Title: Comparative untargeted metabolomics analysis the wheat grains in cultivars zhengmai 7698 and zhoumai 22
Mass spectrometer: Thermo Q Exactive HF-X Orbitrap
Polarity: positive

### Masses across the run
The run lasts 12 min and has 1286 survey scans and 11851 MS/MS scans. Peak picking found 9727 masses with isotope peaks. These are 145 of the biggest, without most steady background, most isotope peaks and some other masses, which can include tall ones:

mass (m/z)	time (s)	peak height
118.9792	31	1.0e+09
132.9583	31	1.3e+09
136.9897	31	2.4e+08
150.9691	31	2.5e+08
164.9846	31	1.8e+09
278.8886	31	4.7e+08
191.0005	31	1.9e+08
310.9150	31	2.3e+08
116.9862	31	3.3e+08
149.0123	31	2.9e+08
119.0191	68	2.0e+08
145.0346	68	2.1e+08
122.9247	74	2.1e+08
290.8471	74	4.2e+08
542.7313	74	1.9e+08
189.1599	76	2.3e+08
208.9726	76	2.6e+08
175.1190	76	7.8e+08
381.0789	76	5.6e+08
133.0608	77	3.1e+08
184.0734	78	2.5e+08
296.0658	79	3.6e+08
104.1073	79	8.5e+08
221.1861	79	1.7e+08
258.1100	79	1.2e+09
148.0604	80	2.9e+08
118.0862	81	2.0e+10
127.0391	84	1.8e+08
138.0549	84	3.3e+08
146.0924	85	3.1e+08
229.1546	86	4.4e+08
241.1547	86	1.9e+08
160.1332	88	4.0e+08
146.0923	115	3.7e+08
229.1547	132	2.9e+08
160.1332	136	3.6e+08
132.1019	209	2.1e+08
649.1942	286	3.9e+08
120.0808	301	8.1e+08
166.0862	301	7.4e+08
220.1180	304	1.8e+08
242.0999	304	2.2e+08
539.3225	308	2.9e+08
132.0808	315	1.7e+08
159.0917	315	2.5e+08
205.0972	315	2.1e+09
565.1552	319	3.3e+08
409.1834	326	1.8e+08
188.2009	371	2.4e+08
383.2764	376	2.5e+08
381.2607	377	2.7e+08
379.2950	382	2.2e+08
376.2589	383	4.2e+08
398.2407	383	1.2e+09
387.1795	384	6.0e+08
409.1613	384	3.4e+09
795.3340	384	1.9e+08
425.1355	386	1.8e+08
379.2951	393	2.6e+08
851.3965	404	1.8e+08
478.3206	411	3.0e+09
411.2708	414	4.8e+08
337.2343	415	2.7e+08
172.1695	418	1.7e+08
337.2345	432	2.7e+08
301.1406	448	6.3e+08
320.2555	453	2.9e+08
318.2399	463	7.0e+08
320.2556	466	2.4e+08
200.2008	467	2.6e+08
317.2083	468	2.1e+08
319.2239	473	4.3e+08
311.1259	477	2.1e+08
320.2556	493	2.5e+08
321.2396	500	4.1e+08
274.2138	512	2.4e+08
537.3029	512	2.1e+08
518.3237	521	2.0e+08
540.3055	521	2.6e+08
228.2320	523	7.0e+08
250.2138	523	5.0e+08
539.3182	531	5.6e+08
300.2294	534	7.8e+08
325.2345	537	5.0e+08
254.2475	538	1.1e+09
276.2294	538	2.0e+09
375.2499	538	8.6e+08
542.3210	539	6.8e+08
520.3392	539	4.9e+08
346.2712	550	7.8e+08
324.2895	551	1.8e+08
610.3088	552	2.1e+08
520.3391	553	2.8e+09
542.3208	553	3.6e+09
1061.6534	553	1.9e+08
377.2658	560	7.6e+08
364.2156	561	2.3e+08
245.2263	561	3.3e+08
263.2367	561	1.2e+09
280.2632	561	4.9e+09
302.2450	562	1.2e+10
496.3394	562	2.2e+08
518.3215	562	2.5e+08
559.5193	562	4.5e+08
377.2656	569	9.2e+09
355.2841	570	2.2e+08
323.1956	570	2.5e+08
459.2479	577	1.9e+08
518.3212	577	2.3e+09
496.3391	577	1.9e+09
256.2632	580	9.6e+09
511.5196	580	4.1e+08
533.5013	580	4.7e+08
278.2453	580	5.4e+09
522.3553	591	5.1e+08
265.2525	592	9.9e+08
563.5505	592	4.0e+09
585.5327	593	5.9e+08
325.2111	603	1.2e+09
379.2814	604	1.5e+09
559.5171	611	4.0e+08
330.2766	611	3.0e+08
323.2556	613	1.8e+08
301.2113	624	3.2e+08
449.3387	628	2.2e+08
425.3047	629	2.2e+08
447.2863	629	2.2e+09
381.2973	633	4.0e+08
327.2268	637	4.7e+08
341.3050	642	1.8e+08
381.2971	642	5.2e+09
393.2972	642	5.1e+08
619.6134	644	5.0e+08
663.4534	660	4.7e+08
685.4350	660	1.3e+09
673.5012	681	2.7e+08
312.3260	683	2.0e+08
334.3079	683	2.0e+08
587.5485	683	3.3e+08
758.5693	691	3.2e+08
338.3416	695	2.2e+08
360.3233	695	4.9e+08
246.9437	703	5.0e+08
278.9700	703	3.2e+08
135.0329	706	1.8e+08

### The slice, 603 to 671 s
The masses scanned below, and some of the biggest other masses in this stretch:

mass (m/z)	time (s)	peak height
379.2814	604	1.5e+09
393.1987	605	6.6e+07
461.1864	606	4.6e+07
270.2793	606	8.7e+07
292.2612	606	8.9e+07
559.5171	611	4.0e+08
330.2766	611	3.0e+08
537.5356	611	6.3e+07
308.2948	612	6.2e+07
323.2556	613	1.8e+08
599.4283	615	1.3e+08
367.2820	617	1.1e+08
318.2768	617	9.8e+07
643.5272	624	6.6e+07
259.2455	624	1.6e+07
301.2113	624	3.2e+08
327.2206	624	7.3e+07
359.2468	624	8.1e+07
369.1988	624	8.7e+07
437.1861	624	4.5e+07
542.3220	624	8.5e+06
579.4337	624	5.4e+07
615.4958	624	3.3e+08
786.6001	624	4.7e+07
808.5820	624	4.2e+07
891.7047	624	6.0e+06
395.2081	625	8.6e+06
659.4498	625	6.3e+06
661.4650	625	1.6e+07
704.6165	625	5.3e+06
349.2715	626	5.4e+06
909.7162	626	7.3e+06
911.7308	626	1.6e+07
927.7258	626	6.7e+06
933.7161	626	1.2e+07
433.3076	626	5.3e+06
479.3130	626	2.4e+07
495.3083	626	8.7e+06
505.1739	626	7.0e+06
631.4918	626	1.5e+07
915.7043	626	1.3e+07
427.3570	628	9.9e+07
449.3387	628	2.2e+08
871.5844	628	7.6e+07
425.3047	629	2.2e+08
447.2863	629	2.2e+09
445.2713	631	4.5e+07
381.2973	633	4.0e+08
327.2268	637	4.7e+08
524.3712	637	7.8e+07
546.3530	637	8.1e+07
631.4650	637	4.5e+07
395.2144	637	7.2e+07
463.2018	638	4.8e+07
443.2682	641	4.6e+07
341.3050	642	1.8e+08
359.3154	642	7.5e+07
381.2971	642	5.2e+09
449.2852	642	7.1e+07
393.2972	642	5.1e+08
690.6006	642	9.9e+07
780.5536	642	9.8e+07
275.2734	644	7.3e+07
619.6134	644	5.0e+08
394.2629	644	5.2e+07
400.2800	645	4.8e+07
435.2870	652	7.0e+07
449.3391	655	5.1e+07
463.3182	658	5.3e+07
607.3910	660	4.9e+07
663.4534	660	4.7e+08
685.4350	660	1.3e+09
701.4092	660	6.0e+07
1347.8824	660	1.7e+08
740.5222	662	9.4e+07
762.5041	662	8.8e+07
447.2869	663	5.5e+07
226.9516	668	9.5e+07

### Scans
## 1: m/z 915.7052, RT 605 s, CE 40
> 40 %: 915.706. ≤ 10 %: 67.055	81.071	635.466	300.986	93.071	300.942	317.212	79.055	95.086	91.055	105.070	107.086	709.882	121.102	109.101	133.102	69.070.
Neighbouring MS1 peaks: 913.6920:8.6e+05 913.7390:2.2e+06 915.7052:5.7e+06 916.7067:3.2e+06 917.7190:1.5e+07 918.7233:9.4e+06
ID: Ion C57H96NaO7+, likely [M+Na]+ of C57H96O7; structure open. Confidence 0.78.
Peak formulas, by exact mass:
67.055 C5H7+
69.070 C5H9+
79.055 C6H7+
81.071 C6H9+
91.055 C7H7+
93.071 C7H9+
95.086 C7H11+
105.070 C8H9+
107.086 C8H11+
109.101 C8H13+
121.102 C9H13+
133.102 C10H13+
317.212 C20H29O3+
635.466 C39H64NaO5+
915.706 C57H96NaO7+ precursor

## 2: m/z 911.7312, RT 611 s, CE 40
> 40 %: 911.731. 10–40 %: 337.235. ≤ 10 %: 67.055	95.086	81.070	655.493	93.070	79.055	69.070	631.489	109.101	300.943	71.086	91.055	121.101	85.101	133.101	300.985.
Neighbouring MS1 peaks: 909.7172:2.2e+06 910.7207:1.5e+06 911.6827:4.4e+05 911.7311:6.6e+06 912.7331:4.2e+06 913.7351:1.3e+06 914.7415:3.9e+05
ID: Ion formula probably C55H100NaO8+.
Peak formulas, by exact mass:
67.055 C5H7+
69.070 C5H9+
71.086 C5H11+
79.055 C6H7+
81.070 C6H9+
85.101 C6H13+
91.055 C7H7+
93.070 C7H9+
95.086 C7H11+
109.101 C8H13+
121.101 C9H13+
133.101 C10H13+
337.235 C18H34NaO4+
655.493 C39H68NaO6+
911.731 C55H100NaO8+ precursor

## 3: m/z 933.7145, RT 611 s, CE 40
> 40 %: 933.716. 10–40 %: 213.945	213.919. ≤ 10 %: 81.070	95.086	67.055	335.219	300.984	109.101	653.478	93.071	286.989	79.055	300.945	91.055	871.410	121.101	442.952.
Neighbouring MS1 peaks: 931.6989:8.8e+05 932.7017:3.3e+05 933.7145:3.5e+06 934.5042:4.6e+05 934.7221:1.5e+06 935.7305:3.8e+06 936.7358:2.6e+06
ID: Ion formula probably C57H98NaO8+. This spectrum alone may not be enough to confirm it.

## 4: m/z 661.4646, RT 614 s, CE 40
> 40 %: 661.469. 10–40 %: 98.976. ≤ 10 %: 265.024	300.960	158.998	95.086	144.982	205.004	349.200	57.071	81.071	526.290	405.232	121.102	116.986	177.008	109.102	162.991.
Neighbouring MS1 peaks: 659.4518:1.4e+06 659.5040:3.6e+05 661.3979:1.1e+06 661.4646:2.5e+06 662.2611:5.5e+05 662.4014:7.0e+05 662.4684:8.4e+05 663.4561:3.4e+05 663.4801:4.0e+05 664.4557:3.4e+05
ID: Ion C37H66NaO8+, likely [M+Na]+ of C37H66O8; structure open.

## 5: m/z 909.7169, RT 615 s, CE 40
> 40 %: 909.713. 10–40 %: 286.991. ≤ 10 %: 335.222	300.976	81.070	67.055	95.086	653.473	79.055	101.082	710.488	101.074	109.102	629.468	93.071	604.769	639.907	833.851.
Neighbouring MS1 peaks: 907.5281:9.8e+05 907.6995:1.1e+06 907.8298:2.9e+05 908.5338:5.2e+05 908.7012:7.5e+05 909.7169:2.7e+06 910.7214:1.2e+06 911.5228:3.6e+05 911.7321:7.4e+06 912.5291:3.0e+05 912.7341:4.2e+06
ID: Ion formula probably C55H98NaO8+. This scan alone may not settle the call.

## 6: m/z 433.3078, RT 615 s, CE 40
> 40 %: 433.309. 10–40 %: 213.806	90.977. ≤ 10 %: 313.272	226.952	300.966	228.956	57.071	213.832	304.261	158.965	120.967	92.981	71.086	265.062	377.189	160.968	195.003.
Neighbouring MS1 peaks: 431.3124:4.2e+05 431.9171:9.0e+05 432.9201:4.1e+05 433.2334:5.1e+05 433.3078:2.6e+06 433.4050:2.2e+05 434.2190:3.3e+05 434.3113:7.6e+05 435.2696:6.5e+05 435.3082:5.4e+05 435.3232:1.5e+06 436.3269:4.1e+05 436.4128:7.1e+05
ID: Small ions: 71.086 C5H11+, 57.071 C4H9+. Formula: undetermined. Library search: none.

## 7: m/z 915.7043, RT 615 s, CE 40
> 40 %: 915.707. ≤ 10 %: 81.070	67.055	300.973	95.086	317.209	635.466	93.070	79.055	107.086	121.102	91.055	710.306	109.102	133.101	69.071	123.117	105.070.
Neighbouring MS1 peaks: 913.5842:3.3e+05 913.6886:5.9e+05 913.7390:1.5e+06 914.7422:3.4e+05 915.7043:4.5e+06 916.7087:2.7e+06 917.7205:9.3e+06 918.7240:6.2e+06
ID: Ion C57H96NaO7+, likely [M+Na]+ of C57H96O7; structure open. Confidence 0.79.
Peak formulas, by exact mass:
67.055 C5H7+
69.071 C5H9+
79.055 C6H7+
81.070 C6H9+
91.055 C7H7+
93.070 C7H9+
95.086 C7H11+
105.070 C8H9+
107.086 C8H11+
109.102 C8H13+
121.102 C9H13+
123.117 C9H15+
133.101 C10H13+
317.209 C18H30NaO3+
635.466 C39H64NaO5+
915.707 C57H96NaO7+ precursor

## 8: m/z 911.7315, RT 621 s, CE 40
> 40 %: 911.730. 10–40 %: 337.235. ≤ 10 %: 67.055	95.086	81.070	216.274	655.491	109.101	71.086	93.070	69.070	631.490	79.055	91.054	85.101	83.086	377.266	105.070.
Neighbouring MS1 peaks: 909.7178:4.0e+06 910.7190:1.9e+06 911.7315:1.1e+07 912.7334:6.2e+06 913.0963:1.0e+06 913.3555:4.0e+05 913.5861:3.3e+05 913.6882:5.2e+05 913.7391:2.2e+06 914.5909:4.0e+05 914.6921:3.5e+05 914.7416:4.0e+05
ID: Ion formula probably C55H100NaO8+.
Peak formulas, by exact mass:
67.055 C5H7+
69.070 C5H9+
71.086 C5H11+
79.055 C6H7+
81.070 C6H9+
83.086 C6H11+
85.101 C6H13+
91.054 C7H7+
93.070 C7H9+
95.086 C7H11+
105.070 C8H9+
109.101 C8H13+
337.235 C18H34NaO4+
377.266 C21H38NaO4+
631.490 C37H68NaO6+
655.491 C39H68NaO6+
911.730 C55H100NaO8+ precursor

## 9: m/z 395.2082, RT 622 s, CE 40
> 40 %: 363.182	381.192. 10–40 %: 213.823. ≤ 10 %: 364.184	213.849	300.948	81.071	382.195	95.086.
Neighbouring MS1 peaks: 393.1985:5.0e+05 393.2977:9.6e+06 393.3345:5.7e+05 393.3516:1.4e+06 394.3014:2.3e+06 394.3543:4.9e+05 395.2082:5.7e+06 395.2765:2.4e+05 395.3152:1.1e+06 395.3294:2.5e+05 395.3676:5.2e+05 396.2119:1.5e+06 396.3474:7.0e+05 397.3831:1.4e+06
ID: Formula: undetermined. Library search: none.

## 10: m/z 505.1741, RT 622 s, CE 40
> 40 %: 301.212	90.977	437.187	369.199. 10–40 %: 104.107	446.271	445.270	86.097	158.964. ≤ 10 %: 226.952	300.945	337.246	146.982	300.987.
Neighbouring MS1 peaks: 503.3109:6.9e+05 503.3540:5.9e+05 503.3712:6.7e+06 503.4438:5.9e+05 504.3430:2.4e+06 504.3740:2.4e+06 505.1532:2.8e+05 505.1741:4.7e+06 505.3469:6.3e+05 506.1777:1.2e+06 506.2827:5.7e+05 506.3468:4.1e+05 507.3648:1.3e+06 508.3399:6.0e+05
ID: Small ions: 104.107 C5H14NO+, 86.097 C5H12N+. Formula: undetermined. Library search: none.

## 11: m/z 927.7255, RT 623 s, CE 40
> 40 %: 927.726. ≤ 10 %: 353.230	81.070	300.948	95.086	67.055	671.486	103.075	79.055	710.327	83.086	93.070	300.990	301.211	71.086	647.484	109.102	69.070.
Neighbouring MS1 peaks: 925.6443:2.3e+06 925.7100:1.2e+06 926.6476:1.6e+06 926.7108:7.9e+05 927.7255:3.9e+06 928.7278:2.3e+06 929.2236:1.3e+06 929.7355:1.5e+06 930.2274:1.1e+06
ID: Ion C55H100NaO9+, likely [M+Na]+ of C55H100O9; structure open. Confidence 0.81.
Peak formulas, by exact mass:
67.055 C5H7+
69.070 C5H9+
71.086 C5H11+
79.055 C6H7+
81.070 C6H9+
83.086 C6H11+
93.070 C7H9+
95.086 C7H11+
103.075 C5H11O2+
109.102 C8H13+
353.230 C18H34NaO5+
671.486 C39H68NaO7+
927.726 C55H100NaO9+ precursor

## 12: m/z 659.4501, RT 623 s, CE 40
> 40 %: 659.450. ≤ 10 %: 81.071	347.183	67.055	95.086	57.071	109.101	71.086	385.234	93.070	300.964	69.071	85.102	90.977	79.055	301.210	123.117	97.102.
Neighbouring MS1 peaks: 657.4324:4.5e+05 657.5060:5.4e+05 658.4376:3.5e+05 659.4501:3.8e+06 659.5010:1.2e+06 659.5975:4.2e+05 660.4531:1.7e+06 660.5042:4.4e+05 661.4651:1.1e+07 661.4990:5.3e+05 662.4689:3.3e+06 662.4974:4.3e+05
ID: Ion formula probably C37H64NaO8+. Confidence 0.56.
Peak formulas, by exact mass:
57.071 C4H9+
67.055 C5H7+
69.071 C5H9+
71.086 C5H11+
79.055 C6H7+
81.071 C6H9+
85.102 C6H13+
93.070 C7H9+
95.086 C7H11+
97.102 C7H13+
109.101 C8H13+
123.117 C9H15+
347.183 C18H28NaO5+
659.450 C37H64NaO8+ precursor

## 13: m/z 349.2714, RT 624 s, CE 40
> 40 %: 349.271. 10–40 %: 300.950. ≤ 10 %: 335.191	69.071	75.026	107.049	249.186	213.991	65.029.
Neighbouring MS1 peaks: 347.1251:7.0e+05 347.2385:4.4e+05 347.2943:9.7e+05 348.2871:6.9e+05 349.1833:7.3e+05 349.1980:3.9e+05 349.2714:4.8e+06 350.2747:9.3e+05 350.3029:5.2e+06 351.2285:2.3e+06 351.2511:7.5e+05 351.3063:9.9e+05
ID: The ion is C20H38NaO3+. This ion alone may not settle the call.

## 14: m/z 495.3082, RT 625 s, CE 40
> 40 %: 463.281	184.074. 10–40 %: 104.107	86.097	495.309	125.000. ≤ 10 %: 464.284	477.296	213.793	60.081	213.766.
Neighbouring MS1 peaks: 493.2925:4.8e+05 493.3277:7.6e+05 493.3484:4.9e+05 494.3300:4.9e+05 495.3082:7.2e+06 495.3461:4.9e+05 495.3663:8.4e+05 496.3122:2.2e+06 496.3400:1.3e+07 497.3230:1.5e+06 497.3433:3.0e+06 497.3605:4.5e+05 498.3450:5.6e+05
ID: Small ions: 104.107 C5H14NO+, 86.097 C5H12N+, 60.081 C3H10N+. Ranked ion formulas (unconfirmed): C26H43N2O7+ 0.16. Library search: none.

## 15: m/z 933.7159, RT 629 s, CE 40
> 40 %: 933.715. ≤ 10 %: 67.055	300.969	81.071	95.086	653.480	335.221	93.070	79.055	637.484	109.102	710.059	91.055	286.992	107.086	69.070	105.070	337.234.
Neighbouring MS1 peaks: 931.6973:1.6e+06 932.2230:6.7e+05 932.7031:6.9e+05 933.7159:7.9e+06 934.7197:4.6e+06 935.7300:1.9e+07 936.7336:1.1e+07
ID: Ion formula probably C57H98NaO8+.
Peak formulas, by exact mass:
67.055 C5H7+
69.070 C5H9+
79.055 C6H7+
81.071 C6H9+
91.055 C7H7+
93.070 C7H9+
95.086 C7H11+
105.070 C8H9+
107.086 C8H11+
109.102 C8H13+
335.221 C18H32NaO4+
653.480 C41H65O6+
933.715 C57H98NaO8+ precursor

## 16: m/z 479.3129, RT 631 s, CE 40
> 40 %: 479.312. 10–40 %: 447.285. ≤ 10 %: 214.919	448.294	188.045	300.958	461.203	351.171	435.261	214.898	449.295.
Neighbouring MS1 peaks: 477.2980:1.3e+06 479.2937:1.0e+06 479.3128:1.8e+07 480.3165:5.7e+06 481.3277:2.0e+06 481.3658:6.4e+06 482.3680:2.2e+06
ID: Ion formula probably C24H48O7P+. This ion alone may not settle the call.

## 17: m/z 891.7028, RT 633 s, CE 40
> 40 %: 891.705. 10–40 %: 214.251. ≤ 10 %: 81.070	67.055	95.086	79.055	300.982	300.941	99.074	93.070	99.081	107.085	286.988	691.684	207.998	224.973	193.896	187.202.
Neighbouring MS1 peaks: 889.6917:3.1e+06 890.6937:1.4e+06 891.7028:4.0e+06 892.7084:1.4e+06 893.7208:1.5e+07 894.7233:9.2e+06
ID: Ion formula probably C55H96NaO7+. This scan alone may not settle the call.

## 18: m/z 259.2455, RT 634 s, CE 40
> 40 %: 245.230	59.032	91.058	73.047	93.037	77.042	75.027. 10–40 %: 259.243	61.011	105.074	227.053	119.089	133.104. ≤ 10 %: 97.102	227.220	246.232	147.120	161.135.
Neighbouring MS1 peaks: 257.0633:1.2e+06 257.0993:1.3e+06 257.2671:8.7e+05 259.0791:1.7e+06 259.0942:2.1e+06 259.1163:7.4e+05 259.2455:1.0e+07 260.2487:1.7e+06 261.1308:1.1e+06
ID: Formula: undetermined. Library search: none.

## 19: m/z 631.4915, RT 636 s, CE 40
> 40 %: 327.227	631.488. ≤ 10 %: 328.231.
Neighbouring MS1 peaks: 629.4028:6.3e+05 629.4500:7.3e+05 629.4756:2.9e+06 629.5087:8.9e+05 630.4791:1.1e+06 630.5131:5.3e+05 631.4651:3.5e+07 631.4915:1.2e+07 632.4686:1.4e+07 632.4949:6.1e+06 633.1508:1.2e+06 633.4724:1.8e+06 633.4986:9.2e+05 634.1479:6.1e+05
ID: This mass peaks at the same time as that of scan 8, whose fragments include this mass, so it may be a piece broken off in the ion source. Going by this scan only: The ion is C37H68NaO6+. This scan alone may not settle the call. The spectrum may be mixed.

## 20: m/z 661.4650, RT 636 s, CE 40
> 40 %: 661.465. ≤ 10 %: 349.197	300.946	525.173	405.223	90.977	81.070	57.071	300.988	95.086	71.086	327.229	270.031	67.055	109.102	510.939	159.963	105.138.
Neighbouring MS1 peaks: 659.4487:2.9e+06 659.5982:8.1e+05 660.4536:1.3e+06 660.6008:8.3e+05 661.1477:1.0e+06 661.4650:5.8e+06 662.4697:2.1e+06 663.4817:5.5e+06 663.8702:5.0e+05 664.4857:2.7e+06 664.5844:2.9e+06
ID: Ion C37H66NaO8+, likely [M+Na]+ of C37H66O8; structure open.

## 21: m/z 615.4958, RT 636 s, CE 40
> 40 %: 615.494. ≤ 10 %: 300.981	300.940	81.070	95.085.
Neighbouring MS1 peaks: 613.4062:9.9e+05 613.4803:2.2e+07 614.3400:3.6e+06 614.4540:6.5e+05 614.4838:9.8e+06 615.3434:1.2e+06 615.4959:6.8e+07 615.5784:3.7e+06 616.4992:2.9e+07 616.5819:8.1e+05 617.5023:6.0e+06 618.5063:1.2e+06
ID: The ion is C37H68NaO5+. This scan alone may not settle the call.

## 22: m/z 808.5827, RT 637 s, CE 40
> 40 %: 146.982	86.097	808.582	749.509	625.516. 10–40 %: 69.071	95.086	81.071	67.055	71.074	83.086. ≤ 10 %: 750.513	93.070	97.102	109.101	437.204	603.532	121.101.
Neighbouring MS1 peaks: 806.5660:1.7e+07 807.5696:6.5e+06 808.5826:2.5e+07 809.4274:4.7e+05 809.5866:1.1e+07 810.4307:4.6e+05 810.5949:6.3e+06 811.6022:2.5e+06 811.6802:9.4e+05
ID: Ion formula probably C44H84NNaO8P+. Confidence 0.77.
Peak formulas, by exact mass:
67.055 C5H7+
69.071 C5H9+
81.071 C6H9+
83.086 C6H11+
86.097 C5H12N+
93.070 C7H9+
95.086 C7H11+
97.102 C7H13+
109.101 C8H13+
121.101 C9H13+
146.982 C2H5NaO4P+
603.532 C37H72NaO4+
749.509 C41H75NaO8P+ loss of C3H9N
808.582 C44H84NNaO8P+ precursor

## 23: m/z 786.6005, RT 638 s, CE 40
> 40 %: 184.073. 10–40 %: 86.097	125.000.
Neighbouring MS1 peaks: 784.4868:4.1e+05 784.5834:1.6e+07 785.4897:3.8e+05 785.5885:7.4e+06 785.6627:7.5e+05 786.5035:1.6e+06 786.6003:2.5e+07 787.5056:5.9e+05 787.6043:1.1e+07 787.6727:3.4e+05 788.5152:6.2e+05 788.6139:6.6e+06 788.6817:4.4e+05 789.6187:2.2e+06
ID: [M+H]+ of PC 36:2, C44H84NO8P (rule-based lipid annotation).
Peak formulas, by exact mass:
86.097 C5H12N+
125.000 C2H6O4P+
184.073 C5H15NO4P+

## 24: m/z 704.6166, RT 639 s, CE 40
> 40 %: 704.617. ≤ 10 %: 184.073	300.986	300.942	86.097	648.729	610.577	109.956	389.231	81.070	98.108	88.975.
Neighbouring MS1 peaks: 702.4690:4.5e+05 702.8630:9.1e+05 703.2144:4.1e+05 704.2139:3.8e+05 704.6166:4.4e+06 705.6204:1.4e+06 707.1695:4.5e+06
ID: Small ions: 86.097 C5H12N+, 81.070 C6H9+. Formula: undetermined. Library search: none.

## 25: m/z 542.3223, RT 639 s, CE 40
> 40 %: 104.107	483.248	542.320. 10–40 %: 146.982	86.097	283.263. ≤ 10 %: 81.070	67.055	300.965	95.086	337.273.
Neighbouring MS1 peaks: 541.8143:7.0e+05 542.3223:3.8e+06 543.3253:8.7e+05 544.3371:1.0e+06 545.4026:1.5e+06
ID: Ion C26H50NNaO7P+, likely [M+Na]+ of C26H50NO7P; structure open. Confidence 0.95. Likely class: Glycerophospholipids.
Peak formulas, by exact mass:
67.055 C5H7+
81.070 C6H9+
86.097 C5H12N+
95.086 C7H11+
104.107 C5H14NO+
146.982 C2H5NaO4P+
337.273 C19H38NaO3+
483.248 C23H41NaO7P+ loss of C3H9N
542.320 C26H50NNaO7P+ precursor

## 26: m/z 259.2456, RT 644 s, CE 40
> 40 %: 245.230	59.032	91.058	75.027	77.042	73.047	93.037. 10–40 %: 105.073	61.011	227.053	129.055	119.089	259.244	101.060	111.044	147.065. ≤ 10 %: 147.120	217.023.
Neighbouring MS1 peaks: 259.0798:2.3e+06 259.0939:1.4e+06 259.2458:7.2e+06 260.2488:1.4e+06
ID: Formula: undetermined. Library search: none.

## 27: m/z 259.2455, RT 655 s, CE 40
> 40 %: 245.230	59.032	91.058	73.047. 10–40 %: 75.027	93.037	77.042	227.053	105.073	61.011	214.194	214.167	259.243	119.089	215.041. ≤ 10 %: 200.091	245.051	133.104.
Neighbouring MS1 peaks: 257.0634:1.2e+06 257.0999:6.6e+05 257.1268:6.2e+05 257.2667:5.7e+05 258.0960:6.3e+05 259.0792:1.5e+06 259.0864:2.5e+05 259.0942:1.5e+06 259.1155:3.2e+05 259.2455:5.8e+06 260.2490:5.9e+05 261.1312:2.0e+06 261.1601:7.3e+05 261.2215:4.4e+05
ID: Formula: undetermined. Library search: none.

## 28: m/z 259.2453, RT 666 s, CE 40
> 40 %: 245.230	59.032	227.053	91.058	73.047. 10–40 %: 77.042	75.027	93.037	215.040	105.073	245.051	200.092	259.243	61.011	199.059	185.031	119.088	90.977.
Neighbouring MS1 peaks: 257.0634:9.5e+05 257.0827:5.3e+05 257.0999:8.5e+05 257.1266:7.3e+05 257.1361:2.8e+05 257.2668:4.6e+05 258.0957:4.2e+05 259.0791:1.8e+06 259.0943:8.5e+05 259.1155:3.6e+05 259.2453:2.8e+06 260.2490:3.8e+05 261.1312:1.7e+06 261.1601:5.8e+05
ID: Formula: undetermined. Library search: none. The spectrum may be mixed.

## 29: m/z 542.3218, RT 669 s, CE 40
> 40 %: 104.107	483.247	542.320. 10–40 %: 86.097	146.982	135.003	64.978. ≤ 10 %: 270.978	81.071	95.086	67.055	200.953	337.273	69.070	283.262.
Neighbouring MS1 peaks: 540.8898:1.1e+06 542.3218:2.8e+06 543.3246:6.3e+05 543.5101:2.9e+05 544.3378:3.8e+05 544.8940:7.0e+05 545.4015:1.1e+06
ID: Ion C26H50NNaO7P+, likely [M+Na]+ of C26H50NO7P; structure open. Confidence 0.94. Likely class: Glycerophospholipids.
Peak formulas, by exact mass:
67.055 C5H7+
69.070 C5H9+
81.071 C6H9+
86.097 C5H12N+
95.086 C7H11+
104.107 C5H14NO+
146.982 C2H5NaO4P+
337.273 C19H38NaO3+
542.320 C26H50NNaO7P+ precursor

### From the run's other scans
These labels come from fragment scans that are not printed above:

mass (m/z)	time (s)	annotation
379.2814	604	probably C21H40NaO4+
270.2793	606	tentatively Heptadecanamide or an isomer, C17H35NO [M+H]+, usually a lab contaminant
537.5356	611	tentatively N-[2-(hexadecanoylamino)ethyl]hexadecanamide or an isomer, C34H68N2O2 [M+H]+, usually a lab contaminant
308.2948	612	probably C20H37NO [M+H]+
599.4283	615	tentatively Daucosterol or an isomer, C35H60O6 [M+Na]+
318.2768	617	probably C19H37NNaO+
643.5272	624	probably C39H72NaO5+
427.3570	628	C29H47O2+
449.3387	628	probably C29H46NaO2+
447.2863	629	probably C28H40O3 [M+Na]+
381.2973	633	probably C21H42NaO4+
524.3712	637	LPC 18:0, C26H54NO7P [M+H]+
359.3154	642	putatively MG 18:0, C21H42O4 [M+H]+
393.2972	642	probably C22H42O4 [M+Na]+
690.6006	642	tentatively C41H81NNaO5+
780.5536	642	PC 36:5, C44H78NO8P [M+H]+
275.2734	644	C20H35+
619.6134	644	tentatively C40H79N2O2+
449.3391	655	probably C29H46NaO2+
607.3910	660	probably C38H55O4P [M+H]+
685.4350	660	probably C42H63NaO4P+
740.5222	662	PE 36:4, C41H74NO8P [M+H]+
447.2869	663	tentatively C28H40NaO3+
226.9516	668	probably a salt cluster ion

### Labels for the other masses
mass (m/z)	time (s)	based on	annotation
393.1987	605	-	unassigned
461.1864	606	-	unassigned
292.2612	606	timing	probably [M+Na]+ of the molecule that gives 270.2793 (tentatively Heptadecanamide or an isomer), usually a lab contaminant
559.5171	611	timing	probably [M+Na]+ of the molecule that gives 537.5356 (tentatively N-[2-(hexadecanoylamino)ethyl]hexadecanamide or an isomer), usually a lab contaminant
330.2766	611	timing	probably [M+Na]+ of the molecule that gives 308.2948 (C20H37NO)
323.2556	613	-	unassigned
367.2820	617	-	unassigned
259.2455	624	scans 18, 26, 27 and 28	unassigned
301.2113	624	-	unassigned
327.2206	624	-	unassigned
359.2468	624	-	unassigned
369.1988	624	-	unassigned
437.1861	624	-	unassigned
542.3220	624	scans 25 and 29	probably C26H50NO7P [M+Na]+
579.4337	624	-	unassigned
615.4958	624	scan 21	probably C37H68NaO5+
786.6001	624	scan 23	PC 36:2, C44H84NO8P [M+H]+
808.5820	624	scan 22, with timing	probably [M+Na]+ of the molecule that gives 786.6001 (PC 36:2)
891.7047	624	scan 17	tentatively C55H96NaO7+
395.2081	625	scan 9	unassigned
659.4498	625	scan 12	tentatively C37H64NaO8+
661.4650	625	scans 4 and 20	probably C37H66O8 [M+Na]+
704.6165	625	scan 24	unassigned
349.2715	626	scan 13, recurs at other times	probably C20H38NaO3+ (perhaps background, or a peak's tail)
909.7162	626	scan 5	tentatively C55H98NaO8+
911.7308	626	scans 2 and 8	tentatively C55H100NaO8+
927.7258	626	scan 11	probably C55H100O9 [M+Na]+
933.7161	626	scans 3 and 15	tentatively C57H98NaO8+
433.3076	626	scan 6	unassigned
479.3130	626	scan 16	tentatively C24H48O7P+
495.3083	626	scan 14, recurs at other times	unassigned (perhaps background, or a peak's tail)
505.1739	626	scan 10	unassigned
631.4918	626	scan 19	probably C37H68NaO6+ (the spectrum may be mixed)
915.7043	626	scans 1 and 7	probably C57H96O7 [M+Na]+
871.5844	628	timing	probably [2M+Na]+ of the molecule that gives 447.2863 (C28H40O3)
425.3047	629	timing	probably [M+H]+ of the molecule that gives 447.2863 (C28H40O3)
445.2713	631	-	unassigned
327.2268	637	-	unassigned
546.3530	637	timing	probably [M+Na]+ of the molecule that gives 524.3712 (LPC 18:0)
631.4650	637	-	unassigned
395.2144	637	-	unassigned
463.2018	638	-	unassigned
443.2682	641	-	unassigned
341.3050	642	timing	probably [M+H-H2O]+ of the molecule that gives 359.3154 (putatively MG 18:0)
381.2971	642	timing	probably [M+Na]+ of the molecule that gives 359.3154 (putatively MG 18:0)
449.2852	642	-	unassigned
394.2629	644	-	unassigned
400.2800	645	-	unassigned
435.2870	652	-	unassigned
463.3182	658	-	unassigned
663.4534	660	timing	probably [M+H]+ of the molecule that gives 685.4350 (C42H63O4P)
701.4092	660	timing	probably [M+K]+ of the molecule that gives 685.4350 (C42H63O4P)
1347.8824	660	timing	probably [2M+Na]+ of the molecule that gives 685.4350 (C42H63O4P)
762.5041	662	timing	probably [M+Na]+ of the molecule that gives 740.5222 (PE 36:4)

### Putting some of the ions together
- At 606 s, 2 masses probably come from one molecule, tentatively Heptadecanamide or an isomer (C17H35NO), usually a lab contaminant: 270.2793 [M+H]+ and 292.2612 [M+Na]+.
- At 611 s, 2 masses probably come from one molecule, tentatively N-[2-(hexadecanoylamino)ethyl]hexadecanamide or an isomer (C34H68N2O2), usually a lab contaminant: 537.5356 [M+H]+ and 559.5171 [M+Na]+.
- At 612 s, 2 masses probably come from one molecule, C20H37NO: 308.2948 [M+H]+ and 330.2766 [M+Na]+.
- At 624 s, 2 masses probably come from one molecule, PC 36:2 (C44H84NO8P): 786.6001 [M+H]+ and 808.5820 [M+Na]+.
- At 629 s, 3 masses probably come from one molecule, C28H40O3: 447.2863 [M+Na]+, 425.3047 [M+H]+ and 871.5844 [2M+Na]+.
- At 637 s, 2 masses probably come from one molecule, LPC 18:0 (C26H54NO7P): 524.3712 [M+H]+ and 546.3530 [M+Na]+.
- At 642 s, 3 masses probably come from one molecule, putatively MG 18:0 (C21H42O4): 359.3154 [M+H]+, 381.2971 [M+Na]+ and 341.3050 [M+H-H2O]+.
- At 660 s, 4 masses probably come from one molecule, C42H63O4P: 685.4350 [M+Na]+, 663.4534 [M+H]+, 701.4092 [M+K]+ and 1347.8824 [2M+Na]+.
- At 662 s, 2 masses probably come from one molecule, PE 36:4 (C41H74NO8P): 740.5222 [M+H]+ and 762.5041 [M+Na]+.